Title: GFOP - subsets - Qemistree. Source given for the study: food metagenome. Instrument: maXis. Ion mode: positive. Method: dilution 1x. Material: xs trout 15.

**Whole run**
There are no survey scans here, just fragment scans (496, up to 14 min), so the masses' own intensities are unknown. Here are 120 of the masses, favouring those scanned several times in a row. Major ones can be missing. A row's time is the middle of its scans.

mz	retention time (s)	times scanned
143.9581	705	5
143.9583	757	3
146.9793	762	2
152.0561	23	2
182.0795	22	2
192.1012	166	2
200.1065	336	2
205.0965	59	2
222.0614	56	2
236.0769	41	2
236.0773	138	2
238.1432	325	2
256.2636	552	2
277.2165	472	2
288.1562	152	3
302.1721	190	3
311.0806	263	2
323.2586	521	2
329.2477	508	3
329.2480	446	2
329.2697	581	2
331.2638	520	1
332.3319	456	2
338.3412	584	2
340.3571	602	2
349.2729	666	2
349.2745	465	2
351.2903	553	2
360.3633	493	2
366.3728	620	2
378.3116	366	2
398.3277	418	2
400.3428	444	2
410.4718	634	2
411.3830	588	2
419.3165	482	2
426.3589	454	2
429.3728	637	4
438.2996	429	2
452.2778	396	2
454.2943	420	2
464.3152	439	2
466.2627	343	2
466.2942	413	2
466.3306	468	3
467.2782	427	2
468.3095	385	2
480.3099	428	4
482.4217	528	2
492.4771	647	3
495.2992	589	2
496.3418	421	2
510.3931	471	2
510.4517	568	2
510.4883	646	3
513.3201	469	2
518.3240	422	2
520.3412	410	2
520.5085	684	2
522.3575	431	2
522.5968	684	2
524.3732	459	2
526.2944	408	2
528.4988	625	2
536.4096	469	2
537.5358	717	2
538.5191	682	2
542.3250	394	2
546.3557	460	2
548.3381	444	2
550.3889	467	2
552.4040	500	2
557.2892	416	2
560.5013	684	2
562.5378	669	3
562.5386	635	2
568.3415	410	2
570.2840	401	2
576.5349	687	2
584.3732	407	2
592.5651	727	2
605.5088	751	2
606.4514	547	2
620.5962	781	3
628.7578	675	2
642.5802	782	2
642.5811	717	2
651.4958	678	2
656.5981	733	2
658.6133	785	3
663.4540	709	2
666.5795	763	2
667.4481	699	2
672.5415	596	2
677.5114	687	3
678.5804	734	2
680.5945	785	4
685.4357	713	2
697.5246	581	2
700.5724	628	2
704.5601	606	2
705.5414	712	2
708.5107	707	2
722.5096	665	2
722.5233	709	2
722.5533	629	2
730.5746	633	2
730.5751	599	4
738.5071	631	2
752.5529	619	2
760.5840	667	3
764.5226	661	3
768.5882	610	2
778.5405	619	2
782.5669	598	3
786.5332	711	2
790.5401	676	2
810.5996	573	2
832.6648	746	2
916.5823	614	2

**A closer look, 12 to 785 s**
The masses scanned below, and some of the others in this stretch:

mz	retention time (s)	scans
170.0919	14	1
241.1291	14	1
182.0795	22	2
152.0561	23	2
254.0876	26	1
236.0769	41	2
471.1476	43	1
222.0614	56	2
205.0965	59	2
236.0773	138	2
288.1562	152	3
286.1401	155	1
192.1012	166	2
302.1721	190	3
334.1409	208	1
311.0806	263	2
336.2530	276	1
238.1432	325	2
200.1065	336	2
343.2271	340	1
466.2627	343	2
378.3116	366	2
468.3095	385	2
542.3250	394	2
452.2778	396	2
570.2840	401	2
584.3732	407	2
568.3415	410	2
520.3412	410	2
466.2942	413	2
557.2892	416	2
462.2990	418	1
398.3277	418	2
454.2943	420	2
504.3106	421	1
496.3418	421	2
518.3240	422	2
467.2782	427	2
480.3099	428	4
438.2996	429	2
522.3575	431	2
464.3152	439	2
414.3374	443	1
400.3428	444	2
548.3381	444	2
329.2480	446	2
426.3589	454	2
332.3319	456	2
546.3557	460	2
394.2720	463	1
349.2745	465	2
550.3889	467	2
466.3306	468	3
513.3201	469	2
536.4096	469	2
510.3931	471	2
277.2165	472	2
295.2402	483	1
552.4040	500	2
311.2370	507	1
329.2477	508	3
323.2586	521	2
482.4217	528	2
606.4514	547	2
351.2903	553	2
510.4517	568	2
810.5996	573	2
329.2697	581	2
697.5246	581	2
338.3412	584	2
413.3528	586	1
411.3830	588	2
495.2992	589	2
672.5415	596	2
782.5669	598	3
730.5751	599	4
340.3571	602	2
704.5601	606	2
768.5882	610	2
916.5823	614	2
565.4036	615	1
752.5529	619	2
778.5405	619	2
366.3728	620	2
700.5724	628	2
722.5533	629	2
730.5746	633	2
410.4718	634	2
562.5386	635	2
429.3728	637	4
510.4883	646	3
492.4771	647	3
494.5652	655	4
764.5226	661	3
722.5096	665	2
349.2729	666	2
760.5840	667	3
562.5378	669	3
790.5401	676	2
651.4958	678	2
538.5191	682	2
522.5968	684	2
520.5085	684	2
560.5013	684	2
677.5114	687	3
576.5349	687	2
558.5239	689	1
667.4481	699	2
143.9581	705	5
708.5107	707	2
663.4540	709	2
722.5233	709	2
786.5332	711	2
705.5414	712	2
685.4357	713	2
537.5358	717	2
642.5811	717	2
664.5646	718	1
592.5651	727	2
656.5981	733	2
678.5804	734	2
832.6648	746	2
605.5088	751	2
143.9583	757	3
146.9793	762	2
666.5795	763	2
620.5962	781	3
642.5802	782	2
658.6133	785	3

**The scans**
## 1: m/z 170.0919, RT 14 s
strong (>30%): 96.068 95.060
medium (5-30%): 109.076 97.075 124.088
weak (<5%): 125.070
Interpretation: Likely 3-methylhistidine, Cn1cncc1CC(N)C(=O)O (C7H11N3O2, [M+H]+). Class: Carboxylic acids and derivatives.
Peaks:
  m/z 95.060 C5H7N2+
  m/z 97.075 C5H9N2+
  m/z 109.076 C6H9N2+
  m/z 125.070 C6H9N2O+
Candidates for C7H11N3O2 [M+H]+, with the chance of each:
  0.75 3-methylhistidine, Cn1cncc1CC(N)C(=O)O
  0.05 1-Methyl-L-histidine, Cn1cnc(CC(N)C(=O)O)c1
  0.20 something else

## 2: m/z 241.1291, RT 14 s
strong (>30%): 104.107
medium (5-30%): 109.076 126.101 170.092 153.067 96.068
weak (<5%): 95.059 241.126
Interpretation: Likely Anserine, Cn1cncc1CC(NC(=O)CCN)C(=O)O (C10H16N4O3, [M+H]+). Class: Peptidomimetics.
Peaks:
  m/z 95.059 C5H7N2+
  m/z 104.107 C5H14NO+
  m/z 109.076 C6H9N2+
  m/z 126.101 C6H12N3+
  m/z 153.067 C7H9N2O2+
  m/z 170.092 C7H12N3O2+
  m/z 241.126 C10H17N4O3+ precursor
Candidates for C10H16N4O3 [M+H]+, with the chance of each:
  0.81 Anserine, Cn1cncc1CC(NC(=O)CCN)C(=O)O
  0.03 Balenine, Cn1cnc(CC(NC(=O)CCN)C(=O)O)c1
  0.16 something else

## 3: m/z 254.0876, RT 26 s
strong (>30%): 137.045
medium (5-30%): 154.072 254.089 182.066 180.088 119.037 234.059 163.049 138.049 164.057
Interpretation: No annotation.

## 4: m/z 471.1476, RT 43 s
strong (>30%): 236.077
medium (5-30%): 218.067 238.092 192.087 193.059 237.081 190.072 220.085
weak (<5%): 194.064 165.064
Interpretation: Tentative composition C19H28NaO12+. Another ion of the same compound would help confirm this. Much of the strong signal is not assigned to this ion.

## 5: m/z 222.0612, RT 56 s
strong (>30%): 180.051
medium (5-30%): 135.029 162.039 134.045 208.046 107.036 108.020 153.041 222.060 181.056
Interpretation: Tentatively COC(=O)c1cnc2nc(N)[nH]c(=O)c2n1 or a related isomer (C8H7N5O3, [M+H]+). Class: Pteridines and derivatives.
Peaks:
  m/z 108.020 C4H2N3O+
  m/z 134.045 C5H4N5+
  m/z 135.029 C5H3N4O+
  m/z 153.041 C5H5N4O2+
  m/z 180.051 C6H6N5O2+
  m/z 208.046 C7H6N5O3+
  m/z 222.060 C8H8N5O3+ precursor
Candidates for C8H7N5O3 [M+H]+, with the chance of each:
  0.33 COC(=O)c1cnc2nc(N)[nH]c(=O)c2n1
  0.67 something else

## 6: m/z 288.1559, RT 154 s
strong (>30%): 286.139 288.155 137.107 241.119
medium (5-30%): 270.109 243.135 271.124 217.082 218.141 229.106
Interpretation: Precursor loses CH3NO to 243.135. Fragments with one fitting formula: 137.107 C8H13N2+. Tentative formulas, best first: C12H22N3O5+, score 0.25.

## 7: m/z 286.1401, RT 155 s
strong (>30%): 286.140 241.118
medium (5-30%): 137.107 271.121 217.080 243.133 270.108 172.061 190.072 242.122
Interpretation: Precursor loses HNCO to 243.133, CH3NO to 241.118. Fragments with one fitting formula: 137.107 C8H13N2+.

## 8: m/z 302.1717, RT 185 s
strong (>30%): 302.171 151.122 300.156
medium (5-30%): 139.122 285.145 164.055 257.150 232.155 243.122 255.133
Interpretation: Precursor loses NH3 to 285.145, CH3NO to 257.150. Tentative formulas, best first: C13H24N3O5+, score 0.74; C14H28N3S2+, score 0.24. The first would be C13H23N3O5 as [M+H]+. Assuming C13H24N3O5+: assigned ions: 285.145 C13H21N2O5+, 257.150 C12H21N2O4+, 255.133 C12H19N2O4+, 243.122 C12H19O5+, 232.155 C11H22NO4+, 164.055 C5H10NO5+, 151.122 C9H15N2+, 139.122 C8H15N2+.

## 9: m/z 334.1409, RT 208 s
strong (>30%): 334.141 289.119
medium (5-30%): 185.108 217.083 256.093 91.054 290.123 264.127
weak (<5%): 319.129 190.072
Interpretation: Tentative composition C19H21NNaO3+. Another ion of the same compound would help confirm this.
Peaks:
  m/z 91.054 C7H7+
  m/z 217.083 C11H14NaO3+
  m/z 256.093 C13H15NNaO3+
  m/z 289.119 C18H18NaO2+
  m/z 334.141 C19H21NNaO3+ precursor

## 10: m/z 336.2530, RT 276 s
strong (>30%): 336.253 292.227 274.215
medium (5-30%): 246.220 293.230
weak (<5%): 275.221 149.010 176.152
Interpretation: Tentative formulas, best first: C20H34NO3+, score 0.68. The first would be C20H33NO3 as [M+H]+. Assuming C20H34NO3+: assigned ions: 292.227 C18H30NO2+, 274.215 C18H28NO+, 246.220 C17H28N+.

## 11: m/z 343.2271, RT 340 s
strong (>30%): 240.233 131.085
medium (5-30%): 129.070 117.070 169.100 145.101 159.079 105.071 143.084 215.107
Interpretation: Ion formula C22H31O3+; adduct and structure open.
Peaks:
  m/z 105.071 C8H9+
  m/z 117.070 C9H9+
  m/z 129.070 C10H9+
  m/z 131.085 C10H11+
  m/z 143.084 C11H11+
  m/z 145.101 C11H13+
  m/z 159.079 C11H11O+
  m/z 169.100 C13H13+
  m/z 215.107 C14H15O2+
Candidates for C22H32O4 [M+H-H2O]+, with the chance of each:
  0.20 Iloprost, CC#CCC(C)C(O)C=CC1C(O)CC2CC(=CCCCC(=O)O)CC21
  0.04 CCCC1(C(O)C=CC2C=CC(=O)C2CC=CCCCC(=O)O)CCC1
  0.03 CCC=CCC(O)C=CC1C=CC(=O)C1CC=CCCCCCC(=O)O (in silico)
  0.73 something else

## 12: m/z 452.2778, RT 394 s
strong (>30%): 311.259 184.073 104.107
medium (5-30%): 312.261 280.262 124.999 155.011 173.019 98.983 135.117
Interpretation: Ion formula C21H43NO7P+; adduct and structure open. Class: Glycerophospholipids.
Peaks:
  m/z 98.983 H4O4P+
  m/z 104.107 C5H14NO+
  m/z 124.999 C2H6O4P+
  m/z 135.117 C10H15+
  m/z 155.011 C3H8O5P+
  m/z 184.073 C5H15NO4P+
  m/z 280.262 C18H34NO+
  m/z 311.259 C19H35O3+

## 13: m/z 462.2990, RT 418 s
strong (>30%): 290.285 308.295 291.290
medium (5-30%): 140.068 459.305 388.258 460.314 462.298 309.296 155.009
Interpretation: Likely the lipid LPE O-18:3 (C23H44NO6P, [M+H]+).
Peaks:
  m/z 155.009 C3H8O5P+
  m/z 290.285 C20H36N+
  m/z 308.295 C20H38NO+
  m/z 388.258 C20H39NO4P+
  m/z 462.298 C23H45NO6P+ precursor

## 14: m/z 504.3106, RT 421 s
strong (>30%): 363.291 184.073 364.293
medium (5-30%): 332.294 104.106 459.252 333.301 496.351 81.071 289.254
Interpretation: Ion formula C25H47NO7P+; adduct and structure open. Class: Glycerophospholipids.
Peaks:
  m/z 104.106 C5H14NO+
  m/z 184.073 C5H15NO4P+
  m/z 289.254 C20H33O+
  m/z 332.294 C22H38NO+
  m/z 333.301 C19H41O4+
  m/z 363.291 C23H39O3+
  m/z 459.252 C23H40O7P+

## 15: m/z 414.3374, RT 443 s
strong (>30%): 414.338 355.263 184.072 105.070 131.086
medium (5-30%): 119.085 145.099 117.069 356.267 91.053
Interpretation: Precursor loses C3H9N to 355.263. Fragments with one fitting formula: 131.086 C10H11+, 119.085 C9H11+, 117.069 C9H9+, 105.070 C8H9+.

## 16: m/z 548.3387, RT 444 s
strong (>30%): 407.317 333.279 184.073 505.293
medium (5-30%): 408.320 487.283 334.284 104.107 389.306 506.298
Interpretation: Tentative composition C27H51NO8P+. Class: Glycerophospholipids.
Peaks:
  m/z 104.107 C5H14NO+
  m/z 184.073 C5H15NO4P+
  m/z 333.279 C22H37O2+
  m/z 389.306 C25H41O3+
  m/z 407.317 C25H43O4+
  m/z 487.283 C25H44O7P+
  m/z 505.293 C25H46O8P+

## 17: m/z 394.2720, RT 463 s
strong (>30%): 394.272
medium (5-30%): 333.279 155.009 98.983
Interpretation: Tentative composition C19H41NO5P+.
Peaks:
  m/z 98.983 H4O4P+
  m/z 155.009 C3H8O5P+
  m/z 394.272 C19H41NO5P+ precursor

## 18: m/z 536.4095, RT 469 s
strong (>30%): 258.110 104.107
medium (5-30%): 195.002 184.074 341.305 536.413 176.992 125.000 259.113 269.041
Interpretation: C28H59NO6P+; most likely C28H58NO6P as [M+H]+. No structure assigned.
Peaks:
  m/z 104.107 C5H14NO+
  m/z 125.000 C2H6O4P+
  m/z 341.305 C21H41O3+
  m/z 536.413 C28H59NO6P+ precursor
Candidates for C28H58NO6P [M+H]+, with the chance of each:
  0.17 CC(=CCOCC(O)COP(=O)([O-])OCC[N+](C)(C)C)CCCC(C)CCCC(C)CCCC(C)C (in silico)
  0.83 something else

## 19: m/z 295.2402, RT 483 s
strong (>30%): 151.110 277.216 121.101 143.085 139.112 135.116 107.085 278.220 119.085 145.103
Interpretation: Tentative composition C22H31+. This scan alone may not settle the call.
Peaks:
  m/z 107.085 C8H11+
  m/z 119.085 C9H11+
  m/z 121.101 C9H13+
  m/z 135.116 C10H15+
  m/z 143.085 C11H11+

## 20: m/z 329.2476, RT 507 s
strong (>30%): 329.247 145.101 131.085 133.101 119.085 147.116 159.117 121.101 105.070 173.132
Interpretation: Lipid FA 22:6 (C22H32O2, [M+H]+), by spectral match. Belongs to fatty acid.
Peaks:
  m/z 105.070 C8H9+
  m/z 119.085 C9H11+
  m/z 121.101 C9H13+
  m/z 131.085 C10H11+
  m/z 133.101 C10H13+
  m/z 145.101 C11H13+
  m/z 147.116 C11H15+
  m/z 159.117 C12H15+
  m/z 173.132 C13H17+
  m/z 329.247 C22H33O2+ precursor

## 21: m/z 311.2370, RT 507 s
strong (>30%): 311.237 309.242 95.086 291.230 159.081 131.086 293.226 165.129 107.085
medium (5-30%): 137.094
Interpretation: Appears at about the same time as scan 20, and the two masses fit one molecule, C22H32O2, as [M+H]+ there and [M+H-H2O]+ here. The ion is then C22H31O+.
Peaks:
  m/z 95.086 C7H11+
  m/z 107.085 C8H11+
  m/z 131.086 C10H11+
  m/z 159.081 C11H11O+
  m/z 293.226 C22H29+
  m/z 311.237 C22H31O+ precursor
Candidates, with the chance of each:
  0.22 Desogestrel, C#CC1(O)CCC2C3CCC4=CCCCC4C3C(=C)CC21CC as [M+H]+
  0.09 CC(C=CC1=C(C)CCCC1(C)C)=CC=C1CCC(C=O)=C1C as [M+H]+
  0.05 CC(=O)C1=C(C)CC2C3CC=C4CC(O)CCC4(C)C3CCC12C as [M+H-H2O]+
  0.04 CC(C=CC1=C(C=CC2=C(C)CCCC2(C)C)CCC1)=CC=O as [M+H]+
  0.04 CC(C=CC1=C(C)CCCC1(C)C)=CC=CC1=C(C=O)CCC1 as [M+H]+
  0.56 something else

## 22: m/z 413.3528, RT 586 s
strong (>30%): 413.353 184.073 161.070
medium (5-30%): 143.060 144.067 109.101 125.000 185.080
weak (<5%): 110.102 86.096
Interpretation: Fragments with one fitting formula: 143.060 C9H7N2+, 109.101 C8H13+, 86.096 C5H12N+.

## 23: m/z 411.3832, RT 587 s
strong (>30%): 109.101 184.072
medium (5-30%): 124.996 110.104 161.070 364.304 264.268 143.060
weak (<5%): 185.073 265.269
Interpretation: Fragments with one fitting formula: 143.060 C9H7N2+, 109.101 C8H13+.

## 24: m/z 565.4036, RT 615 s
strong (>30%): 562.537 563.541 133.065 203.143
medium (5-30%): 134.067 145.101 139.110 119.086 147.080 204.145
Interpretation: Tentative composition C40H53O2+. Much of the strong signal is not assigned to this ion.

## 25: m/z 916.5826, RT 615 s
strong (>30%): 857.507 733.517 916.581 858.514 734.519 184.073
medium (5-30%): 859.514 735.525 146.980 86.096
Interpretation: C53H84NNaO8P+; most likely C53H84NO8P as [M+Na]+. No structure assigned. Class: Glycerophospholipids.
Peaks:
  m/z 86.096 C5H12N+
  m/z 734.519 C44H74NNaO4P+
  m/z 857.507 C50H75NaO8P+
  m/z 858.514 C50H76NaO8P+•
  m/z 916.581 C53H84NNaO8P+ precursor

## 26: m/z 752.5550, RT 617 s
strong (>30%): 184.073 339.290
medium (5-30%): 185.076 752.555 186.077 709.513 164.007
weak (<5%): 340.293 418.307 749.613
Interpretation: Tentative composition C43H79NO7P+.
Peaks:
  m/z 184.073 C5H15NO4P+
  m/z 339.290 C21H39O3+
  m/z 418.307 C22H45NO4P+
  m/z 709.513 C41H74O7P+
  m/z 752.555 C43H79NO7P+ precursor

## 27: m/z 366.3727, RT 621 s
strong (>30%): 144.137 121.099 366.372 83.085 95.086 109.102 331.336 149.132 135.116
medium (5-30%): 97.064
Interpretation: Tentative composition C24H48NO+.
Peaks:
  m/z 83.085 C6H11+
  m/z 95.086 C7H11+
  m/z 97.064 C6H9O+
  m/z 109.102 C8H13+
  m/z 135.116 C10H15+
  m/z 144.137 C8H18NO+
  m/z 149.132 C11H17+
  m/z 331.336 C24H43+
  m/z 366.372 C24H48NO+ precursor

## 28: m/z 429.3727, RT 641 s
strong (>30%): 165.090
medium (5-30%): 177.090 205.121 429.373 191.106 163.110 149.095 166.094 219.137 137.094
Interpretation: C29H49O2+; most likely C29H48O2 as [M+H]+. No structure assigned. Class: Prenol lipids.
Peaks:
  m/z 149.095 C10H13O+
  m/z 163.110 C11H15O+
  m/z 165.090 C10H13O2+
  m/z 177.090 C11H13O2+
  m/z 191.106 C12H15O2+
  m/z 205.121 C13H17O2+
  m/z 219.137 C14H19O2+
  m/z 429.373 C29H49O2+ precursor

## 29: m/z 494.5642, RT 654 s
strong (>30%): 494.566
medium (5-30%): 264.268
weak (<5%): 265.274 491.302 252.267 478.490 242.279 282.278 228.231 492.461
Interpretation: Tentative composition C34H72N+. This scan alone may not settle the call.

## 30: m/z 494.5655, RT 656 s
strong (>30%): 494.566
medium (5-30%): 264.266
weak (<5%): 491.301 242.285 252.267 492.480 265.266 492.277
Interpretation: Tentative composition C34H72N+.

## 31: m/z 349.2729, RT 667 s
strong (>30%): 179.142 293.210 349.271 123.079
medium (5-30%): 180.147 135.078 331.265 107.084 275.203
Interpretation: C22H37O3+; most likely C22H36O3 as [M+H]+. No structure assigned.
Peaks:
  m/z 123.079 C8H11O+
  m/z 179.142 C12H19O+
  m/z 293.210 C18H29O3+
  m/z 331.265 C22H35O2+
  m/z 349.271 C22H37O3+ precursor
Candidates for C22H36O3 [M+H]+, with the chance of each:
  0.23 CCCC=Cc1oc(CCCCCCCCCCC(=O)O)c(C)c1C
  0.77 something else

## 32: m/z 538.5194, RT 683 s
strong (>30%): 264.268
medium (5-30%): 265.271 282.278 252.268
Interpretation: The fragments point to ceramide: Cer 18:1;O2/16:0, C34H67NO3, [M+H]+.
Peaks:
  m/z 252.268 C17H34N+
  m/z 264.268 C18H34N+
  m/z 282.278 C18H36NO+

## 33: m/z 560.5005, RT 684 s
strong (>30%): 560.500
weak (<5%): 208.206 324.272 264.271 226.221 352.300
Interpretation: Elutes with scan 32, and the two masses fit one molecule, C34H67NO3, as [M+H]+ there and [M+Na]+ here. From this scan alone: Tentative composition C36H66NO3+. This scan alone may not settle the call.

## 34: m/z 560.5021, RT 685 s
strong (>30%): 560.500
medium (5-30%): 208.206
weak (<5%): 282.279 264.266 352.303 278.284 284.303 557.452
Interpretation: Comes out with scan 32, and together they fit one molecule, C34H67NO3, as [M+H]+ there and [M+Na]+ here. Going by this scan only: Tentative composition C36H66NO3+. This scan alone may not settle the call.
Peaks:
  m/z 208.206 C14H26N+
  m/z 264.266 C18H34N+
  m/z 278.284 C19H36N+
  m/z 282.279 C18H36NO+
  m/z 560.500 C36H66NO3+ precursor
Candidates for C36H65NO3 [M+H]+, with the chance of each:
  0.13 CCCCCCCCCCCCCCCCCCCCCCCCCCCC(=O)NCCc1ccc(O)c(O)c1 (in silico)
  0.87 something else

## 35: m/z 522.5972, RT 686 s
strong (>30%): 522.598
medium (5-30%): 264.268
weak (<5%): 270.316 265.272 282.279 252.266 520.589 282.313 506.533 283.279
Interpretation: Ion formula C36H76N+; adduct and structure open. This scan alone may not settle the call.

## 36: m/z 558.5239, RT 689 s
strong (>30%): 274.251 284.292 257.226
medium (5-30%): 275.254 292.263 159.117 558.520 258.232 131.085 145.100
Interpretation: A weak lead: Cer 37:3;O2, C37H69NO3, [M+H-H2O]+.
Peaks:
  m/z 131.085 C10H11+
  m/z 159.117 C12H15+
  m/z 257.226 C19H29+
  m/z 258.232 C19H30+•
  m/z 274.251 C19H32N+
  m/z 284.292 C18H38NO+
  m/z 292.263 C19H34NO+
  m/z 558.520 C37H68NO2+ precursor

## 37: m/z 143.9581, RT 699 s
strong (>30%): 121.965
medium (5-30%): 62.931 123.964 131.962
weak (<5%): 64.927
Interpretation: Likely inorganic or metal-containing ion.

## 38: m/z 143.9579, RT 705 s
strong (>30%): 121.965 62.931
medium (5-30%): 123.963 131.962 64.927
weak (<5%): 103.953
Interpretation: Likely inorganic or metal-containing ion.

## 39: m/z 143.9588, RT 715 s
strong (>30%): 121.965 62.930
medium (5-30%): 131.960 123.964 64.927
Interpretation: Likely inorganic or metal-containing ion.

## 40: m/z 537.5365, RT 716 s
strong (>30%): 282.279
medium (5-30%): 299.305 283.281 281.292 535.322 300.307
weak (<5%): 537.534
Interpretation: Tentatively N-[2-(hexadecanoylamino)ethyl]hexadecanamide, CCCCCCCCCCCCCCCC(=O)NCCNC(=O)CCCCCCCCCCCCCCC or a related isomer (C34H68N2O2, [M+H]+). Class: Fatty Acyls.
Peaks:
  m/z 282.279 C18H36NO+
  m/z 299.305 C18H39N2O+
  m/z 537.534 C34H69N2O2+ precursor

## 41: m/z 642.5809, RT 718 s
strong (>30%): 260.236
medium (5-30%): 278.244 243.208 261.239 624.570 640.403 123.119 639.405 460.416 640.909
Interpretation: A weak lead: Cer 42:5;O2, C42H75NO3, [M+H]+.
Peaks:
  m/z 260.236 C18H30N+
  m/z 460.416 C30H54NO2+
  m/z 624.570 C42H74NO2+

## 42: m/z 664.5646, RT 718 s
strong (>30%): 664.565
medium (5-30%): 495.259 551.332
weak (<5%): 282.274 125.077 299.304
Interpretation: Appears at about the same time as scan 41, and the two masses fit one molecule, C42H75NO3, as [M+H]+ there and [M+Na]+ here. The ion is then C42H75NNaO3+.

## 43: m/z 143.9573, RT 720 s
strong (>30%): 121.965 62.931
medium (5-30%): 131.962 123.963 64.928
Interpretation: Likely inorganic or metal-containing ion.

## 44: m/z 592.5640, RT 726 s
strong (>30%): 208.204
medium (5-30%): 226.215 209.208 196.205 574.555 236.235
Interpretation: A weak lead: Cer 38:2;O2, C38H73NO3, [M+H]+.
Peaks:
  m/z 196.205 C13H26N+
  m/z 208.204 C14H26N+
  m/z 226.215 C14H28NO+
  m/z 574.555 C38H72NO2+

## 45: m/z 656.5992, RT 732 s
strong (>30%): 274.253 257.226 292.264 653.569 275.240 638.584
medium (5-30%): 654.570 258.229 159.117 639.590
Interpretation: A weak lead: Cer 43:5;O2, C43H77NO3, [M+H]+.
Peaks:
  m/z 159.117 C12H15+
  m/z 257.226 C19H29+
  m/z 274.253 C19H32N+
  m/z 292.264 C19H34NO+
  m/z 638.584 C43H76NO2+

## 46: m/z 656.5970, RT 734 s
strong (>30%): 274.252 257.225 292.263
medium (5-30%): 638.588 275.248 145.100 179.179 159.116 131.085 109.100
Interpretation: A weak lead: Cer 43:5;O2, C43H77NO3, [M+H]+.
Peaks:
  m/z 109.100 C8H13+
  m/z 131.085 C10H11+
  m/z 145.100 C11H13+
  m/z 159.116 C12H15+
  m/z 179.179 C13H23+
  m/z 257.225 C19H29+
  m/z 274.252 C19H32N+
  m/z 292.263 C19H34NO+
  m/z 638.588 C43H76NO2+

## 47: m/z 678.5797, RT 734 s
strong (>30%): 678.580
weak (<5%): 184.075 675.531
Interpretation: Comes out with scan 45, and the two masses fit one molecule, C43H77NO3, as [M+H]+ there and [M+Na]+ here. Without that clue: Tentative composition C38H81NO6P+. This scan alone may not settle the call.

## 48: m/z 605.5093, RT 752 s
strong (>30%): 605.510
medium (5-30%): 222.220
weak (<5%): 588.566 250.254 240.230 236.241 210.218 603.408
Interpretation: Tentative formulas, best first: C33H69N2O7+, score 0.11.

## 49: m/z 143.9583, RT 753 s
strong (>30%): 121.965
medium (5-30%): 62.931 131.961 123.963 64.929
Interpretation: Likely inorganic or metal-containing ion.

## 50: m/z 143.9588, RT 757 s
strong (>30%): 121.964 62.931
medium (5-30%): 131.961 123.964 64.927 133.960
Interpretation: Likely inorganic or metal-containing ion.

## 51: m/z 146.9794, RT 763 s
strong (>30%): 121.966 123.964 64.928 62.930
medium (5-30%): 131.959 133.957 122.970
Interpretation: Likely inorganic or metal-containing ion.

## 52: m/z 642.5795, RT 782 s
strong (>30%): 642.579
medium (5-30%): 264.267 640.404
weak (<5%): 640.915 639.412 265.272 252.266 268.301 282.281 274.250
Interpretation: A weak lead: Cer 40:2;O2, C40H77NO3, [M+Na]+. Another ion of the same compound would help confirm this.
Peaks:
  m/z 252.266 C17H34N+
  m/z 274.250 C17H33NNa+
  m/z 642.579 C40H77NNaO3+ precursor

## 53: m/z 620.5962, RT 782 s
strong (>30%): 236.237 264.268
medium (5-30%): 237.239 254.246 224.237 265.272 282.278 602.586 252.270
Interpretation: Elutes with scan 52, and together they fit one molecule, C40H77NO3, as [M+Na]+ there and [M+H]+ here. Level 3: Cer 40:2;O2 | C40H77NO3 | [M+H]+.
Peaks:
  m/z 224.237 C15H30N+
  m/z 236.237 C16H30N+
  m/z 252.270 C17H34N+
  m/z 254.246 C16H32NO+
  m/z 264.268 C18H34N+
  m/z 282.278 C18H36NO+
  m/z 602.586 C40H76NO2+

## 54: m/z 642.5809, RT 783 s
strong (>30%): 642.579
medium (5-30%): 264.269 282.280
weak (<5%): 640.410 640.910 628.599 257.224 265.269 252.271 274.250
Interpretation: Comes out with scan 53, and the two masses fit one molecule, C40H77NO3, as [M+H]+ there and [M+Na]+ here. A weak lead: Cer 40:2;O2, C40H77NO3, [M+Na]+. Another ion of the same compound would help confirm this.
Peaks:
  m/z 264.269 C18H34N+
  m/z 274.250 C17H33NNa+
  m/z 282.280 C18H36NO+
  m/z 642.579 C40H77NNaO3+ precursor

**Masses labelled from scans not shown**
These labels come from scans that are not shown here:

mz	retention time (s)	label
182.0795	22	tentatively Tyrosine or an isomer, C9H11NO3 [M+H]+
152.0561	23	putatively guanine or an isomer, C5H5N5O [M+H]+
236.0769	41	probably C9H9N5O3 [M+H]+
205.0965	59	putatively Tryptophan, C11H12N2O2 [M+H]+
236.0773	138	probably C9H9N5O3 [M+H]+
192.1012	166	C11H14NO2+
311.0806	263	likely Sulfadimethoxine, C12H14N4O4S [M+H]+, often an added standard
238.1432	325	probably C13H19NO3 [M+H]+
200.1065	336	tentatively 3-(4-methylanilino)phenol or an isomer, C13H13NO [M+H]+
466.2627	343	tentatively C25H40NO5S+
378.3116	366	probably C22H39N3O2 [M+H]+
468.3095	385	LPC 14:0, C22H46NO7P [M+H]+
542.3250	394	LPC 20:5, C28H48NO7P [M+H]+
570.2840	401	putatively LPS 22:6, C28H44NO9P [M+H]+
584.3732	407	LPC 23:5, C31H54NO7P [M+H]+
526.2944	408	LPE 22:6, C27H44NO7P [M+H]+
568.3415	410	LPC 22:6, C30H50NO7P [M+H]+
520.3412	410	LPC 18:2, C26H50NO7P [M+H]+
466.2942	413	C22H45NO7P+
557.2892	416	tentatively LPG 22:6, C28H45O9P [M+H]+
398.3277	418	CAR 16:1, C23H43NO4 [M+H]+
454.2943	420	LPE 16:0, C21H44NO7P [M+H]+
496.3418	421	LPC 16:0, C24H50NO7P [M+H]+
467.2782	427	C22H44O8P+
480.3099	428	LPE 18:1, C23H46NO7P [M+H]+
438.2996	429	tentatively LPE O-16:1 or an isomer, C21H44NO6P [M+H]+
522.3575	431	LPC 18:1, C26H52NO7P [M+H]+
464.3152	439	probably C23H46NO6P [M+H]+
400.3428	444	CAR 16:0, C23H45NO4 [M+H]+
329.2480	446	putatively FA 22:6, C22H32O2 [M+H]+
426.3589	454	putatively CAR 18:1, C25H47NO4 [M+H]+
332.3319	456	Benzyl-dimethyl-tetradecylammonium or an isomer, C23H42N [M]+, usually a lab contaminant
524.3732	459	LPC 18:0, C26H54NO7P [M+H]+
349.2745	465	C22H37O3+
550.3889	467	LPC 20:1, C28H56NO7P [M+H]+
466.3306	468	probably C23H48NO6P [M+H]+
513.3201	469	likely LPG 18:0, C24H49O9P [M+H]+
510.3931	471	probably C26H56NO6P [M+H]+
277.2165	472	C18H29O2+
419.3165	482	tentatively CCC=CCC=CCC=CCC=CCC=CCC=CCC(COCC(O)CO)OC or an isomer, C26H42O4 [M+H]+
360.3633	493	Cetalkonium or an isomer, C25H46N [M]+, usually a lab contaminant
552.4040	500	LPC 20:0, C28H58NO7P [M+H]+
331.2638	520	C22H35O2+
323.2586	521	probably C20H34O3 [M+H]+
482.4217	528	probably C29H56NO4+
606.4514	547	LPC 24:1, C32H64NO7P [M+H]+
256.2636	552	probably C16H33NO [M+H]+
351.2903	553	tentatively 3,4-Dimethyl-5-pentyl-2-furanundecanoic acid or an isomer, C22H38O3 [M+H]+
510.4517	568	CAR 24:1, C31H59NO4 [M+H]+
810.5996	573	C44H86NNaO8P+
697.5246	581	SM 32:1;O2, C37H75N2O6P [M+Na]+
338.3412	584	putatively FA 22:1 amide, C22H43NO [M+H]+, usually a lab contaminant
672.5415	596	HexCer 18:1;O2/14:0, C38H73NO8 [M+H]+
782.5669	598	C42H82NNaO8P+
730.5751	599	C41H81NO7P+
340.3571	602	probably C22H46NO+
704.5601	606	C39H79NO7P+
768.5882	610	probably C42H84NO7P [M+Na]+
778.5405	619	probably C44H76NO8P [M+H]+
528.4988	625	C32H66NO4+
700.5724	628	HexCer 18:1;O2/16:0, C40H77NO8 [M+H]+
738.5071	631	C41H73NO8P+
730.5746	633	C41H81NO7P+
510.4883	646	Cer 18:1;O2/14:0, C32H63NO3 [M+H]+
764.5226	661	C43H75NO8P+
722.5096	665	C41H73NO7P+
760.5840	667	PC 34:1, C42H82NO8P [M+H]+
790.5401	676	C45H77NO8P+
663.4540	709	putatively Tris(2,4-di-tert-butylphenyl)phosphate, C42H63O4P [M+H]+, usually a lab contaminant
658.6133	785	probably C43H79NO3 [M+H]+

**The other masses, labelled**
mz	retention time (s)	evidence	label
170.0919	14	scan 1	likely 3-methylhistidine, C7H11N3O2 [M+H]+
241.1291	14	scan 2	likely Anserine, C10H16N4O3 [M+H]+
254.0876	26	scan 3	unassigned
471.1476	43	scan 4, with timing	tentatively C19H28NaO12+ (the spectrum may be mixed), though it may just be [2M+H]+ of the molecule that gives 236.0769 (C9H9N5O3)
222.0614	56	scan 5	tentatively COC(=O)c1cnc2nc(N)[nH]c(=O)c2n1 or an isomer, C8H7N5O3 [M+H]+
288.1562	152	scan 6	unassigned
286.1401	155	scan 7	unassigned
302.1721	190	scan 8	unassigned
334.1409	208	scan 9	tentatively C19H21NNaO3+
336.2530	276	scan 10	unassigned
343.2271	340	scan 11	C22H31O3+
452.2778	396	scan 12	C21H43NO7P+
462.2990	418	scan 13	likely LPE O-18:3, C23H44NO6P [M+H]+
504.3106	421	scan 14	C25H47NO7P+
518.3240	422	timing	probably [M+Na]+ of the molecule that gives 496.3418 (LPC 16:0)
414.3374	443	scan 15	unassigned
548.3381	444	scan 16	tentatively C27H51NO8P+
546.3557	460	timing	probably [M+Na]+ of the molecule that gives 524.3732 (LPC 18:0)
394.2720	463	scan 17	tentatively C19H41NO5P+
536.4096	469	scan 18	probably C28H58NO6P [M+H]+
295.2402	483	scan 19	tentatively C22H31+
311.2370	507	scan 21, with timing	probably [M+H-H2O]+ of the molecule that gives 329.2477 (putatively FA 22:6)
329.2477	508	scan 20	putatively FA 22:6, C22H32O2 [M+H]+
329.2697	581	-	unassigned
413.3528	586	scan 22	unassigned
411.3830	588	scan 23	unassigned
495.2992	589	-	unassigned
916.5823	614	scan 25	probably C53H84NO8P [M+Na]+
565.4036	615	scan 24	tentatively C40H53O2+ (the spectrum may be mixed)
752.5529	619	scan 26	tentatively C43H79NO7P+
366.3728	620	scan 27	tentatively C24H48NO+
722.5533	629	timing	probably [M+Na]+ of the molecule that gives 700.5724 (HexCer 18:1;O2/16:0)
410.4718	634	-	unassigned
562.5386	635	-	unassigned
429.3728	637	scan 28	probably C29H48O2 [M+H]+
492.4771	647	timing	probably [M+H-H2O]+ of the molecule that gives 510.4883 (Cer 18:1;O2/14:0)
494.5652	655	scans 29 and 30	tentatively C34H72N+
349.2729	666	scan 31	probably C22H36O3 [M+H]+
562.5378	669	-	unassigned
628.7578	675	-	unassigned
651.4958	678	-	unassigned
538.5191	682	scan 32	Cer 18:1;O2/16:0, C34H67NO3 [M+H]+
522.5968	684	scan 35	probably C36H76N+
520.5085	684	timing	probably [M+H-H2O]+ of the molecule that gives 538.5191 (Cer 18:1;O2/16:0)
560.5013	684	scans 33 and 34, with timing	tentatively C36H66NO3+, though it may just be [M+Na]+ of the molecule that gives 538.5191 (Cer 18:1;O2/16:0)
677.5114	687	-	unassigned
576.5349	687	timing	probably [M+H]+ of the molecule that gives 558.5239 (tentatively Cer 37:3;O2)
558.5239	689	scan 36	tentatively Cer 37:3;O2, C37H69NO3 [M+H-H2O]+
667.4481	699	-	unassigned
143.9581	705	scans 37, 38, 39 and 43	probably an inorganic or metal-containing ion
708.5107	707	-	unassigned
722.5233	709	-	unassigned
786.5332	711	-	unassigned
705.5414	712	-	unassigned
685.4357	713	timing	probably [M+Na]+ of the molecule that gives 663.4540 (putatively Tris(2,4-di-tert-butylphenyl)phosphate), usually a lab contaminant
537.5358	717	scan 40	tentatively N-[2-(hexadecanoylamino)ethyl]hexadecanamide or an isomer, C34H68N2O2 [M+H]+, usually a lab contaminant
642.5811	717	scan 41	tentatively Cer 42:5;O2, C42H75NO3 [M+H]+
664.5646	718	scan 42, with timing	probably [M+Na]+ of the molecule that gives 642.5811 (tentatively Cer 42:5;O2)
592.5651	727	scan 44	tentatively Cer 38:2;O2, C38H73NO3 [M+H]+
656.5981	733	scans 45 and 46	tentatively Cer 43:5;O2, C43H77NO3 [M+H]+
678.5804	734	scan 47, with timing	tentatively C38H81NO6P+, though it may just be [M+Na]+ of the molecule that gives 656.5981 (tentatively Cer 43:5;O2)
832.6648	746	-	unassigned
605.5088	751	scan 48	unassigned
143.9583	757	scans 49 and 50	probably an inorganic or metal-containing ion
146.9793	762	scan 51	probably an inorganic or metal-containing ion
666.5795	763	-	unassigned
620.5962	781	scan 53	Cer 40:2;O2, C40H77NO3 [M+H]+
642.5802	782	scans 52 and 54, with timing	probably [M+Na]+ of the molecule that gives 620.5962 (Cer 40:2;O2)
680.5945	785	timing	probably [M+Na]+ of the molecule that gives 658.6133 (C43H79NO3)

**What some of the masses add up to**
- At 421 s, 2 masses probably come from one molecule, LPC 16:0 (C24H50NO7P): 496.3418 [M+H]+ and 518.3240 [M+Na]+.
- At 459 s, 2 masses probably come from one molecule, LPC 18:0 (C26H54NO7P): 524.3732 [M+H]+ and 546.3557 [M+Na]+.
- At 508 s, 2 masses probably come from one molecule, putatively FA 22:6 (C22H32O2): 329.2477 [M+H]+ and 311.2370 [M+H-H2O]+.
- At 628 s, 2 masses probably come from one molecule, HexCer 18:1;O2/16:0 (C40H77NO8): 700.5724 [M+H]+ and 722.5533 [M+Na]+.
- At 646 s, 2 masses probably come from one molecule, Cer 18:1;O2/14:0 (C32H63NO3): 510.4883 [M+H]+ and 492.4771 [M+H-H2O]+.
- At 682 s, 2 masses probably come from one molecule, Cer 18:1;O2/16:0 (C34H67NO3): 538.5191 [M+H]+ and 520.5085 [M+H-H2O]+.
- At 689 s, 2 masses probably come from one molecule, tentatively Cer 37:3;O2 (C37H69NO3): 558.5239 [M+H-H2O]+ and 576.5349 [M+H]+.
- At 709 s, 2 masses probably come from one molecule, putatively Tris(2,4-di-tert-butylphenyl)phosphate (C42H63O4P), usually a lab contaminant: 663.4540 [M+H]+ and 685.4357 [M+Na]+.
- At 717 s, 2 masses probably come from one molecule, tentatively Cer 42:5;O2 (C42H75NO3): 642.5811 [M+H]+ and 664.5646 [M+Na]+.
- At 781 s, 2 masses probably come from one molecule, Cer 40:2;O2 (C40H77NO3): 620.5962 [M+H]+ and 642.5802 [M+Na]+.
- At 785 s, 2 masses probably come from one molecule, C43H79NO3: 658.6133 [M+H]+ and 680.5945 [M+Na]+.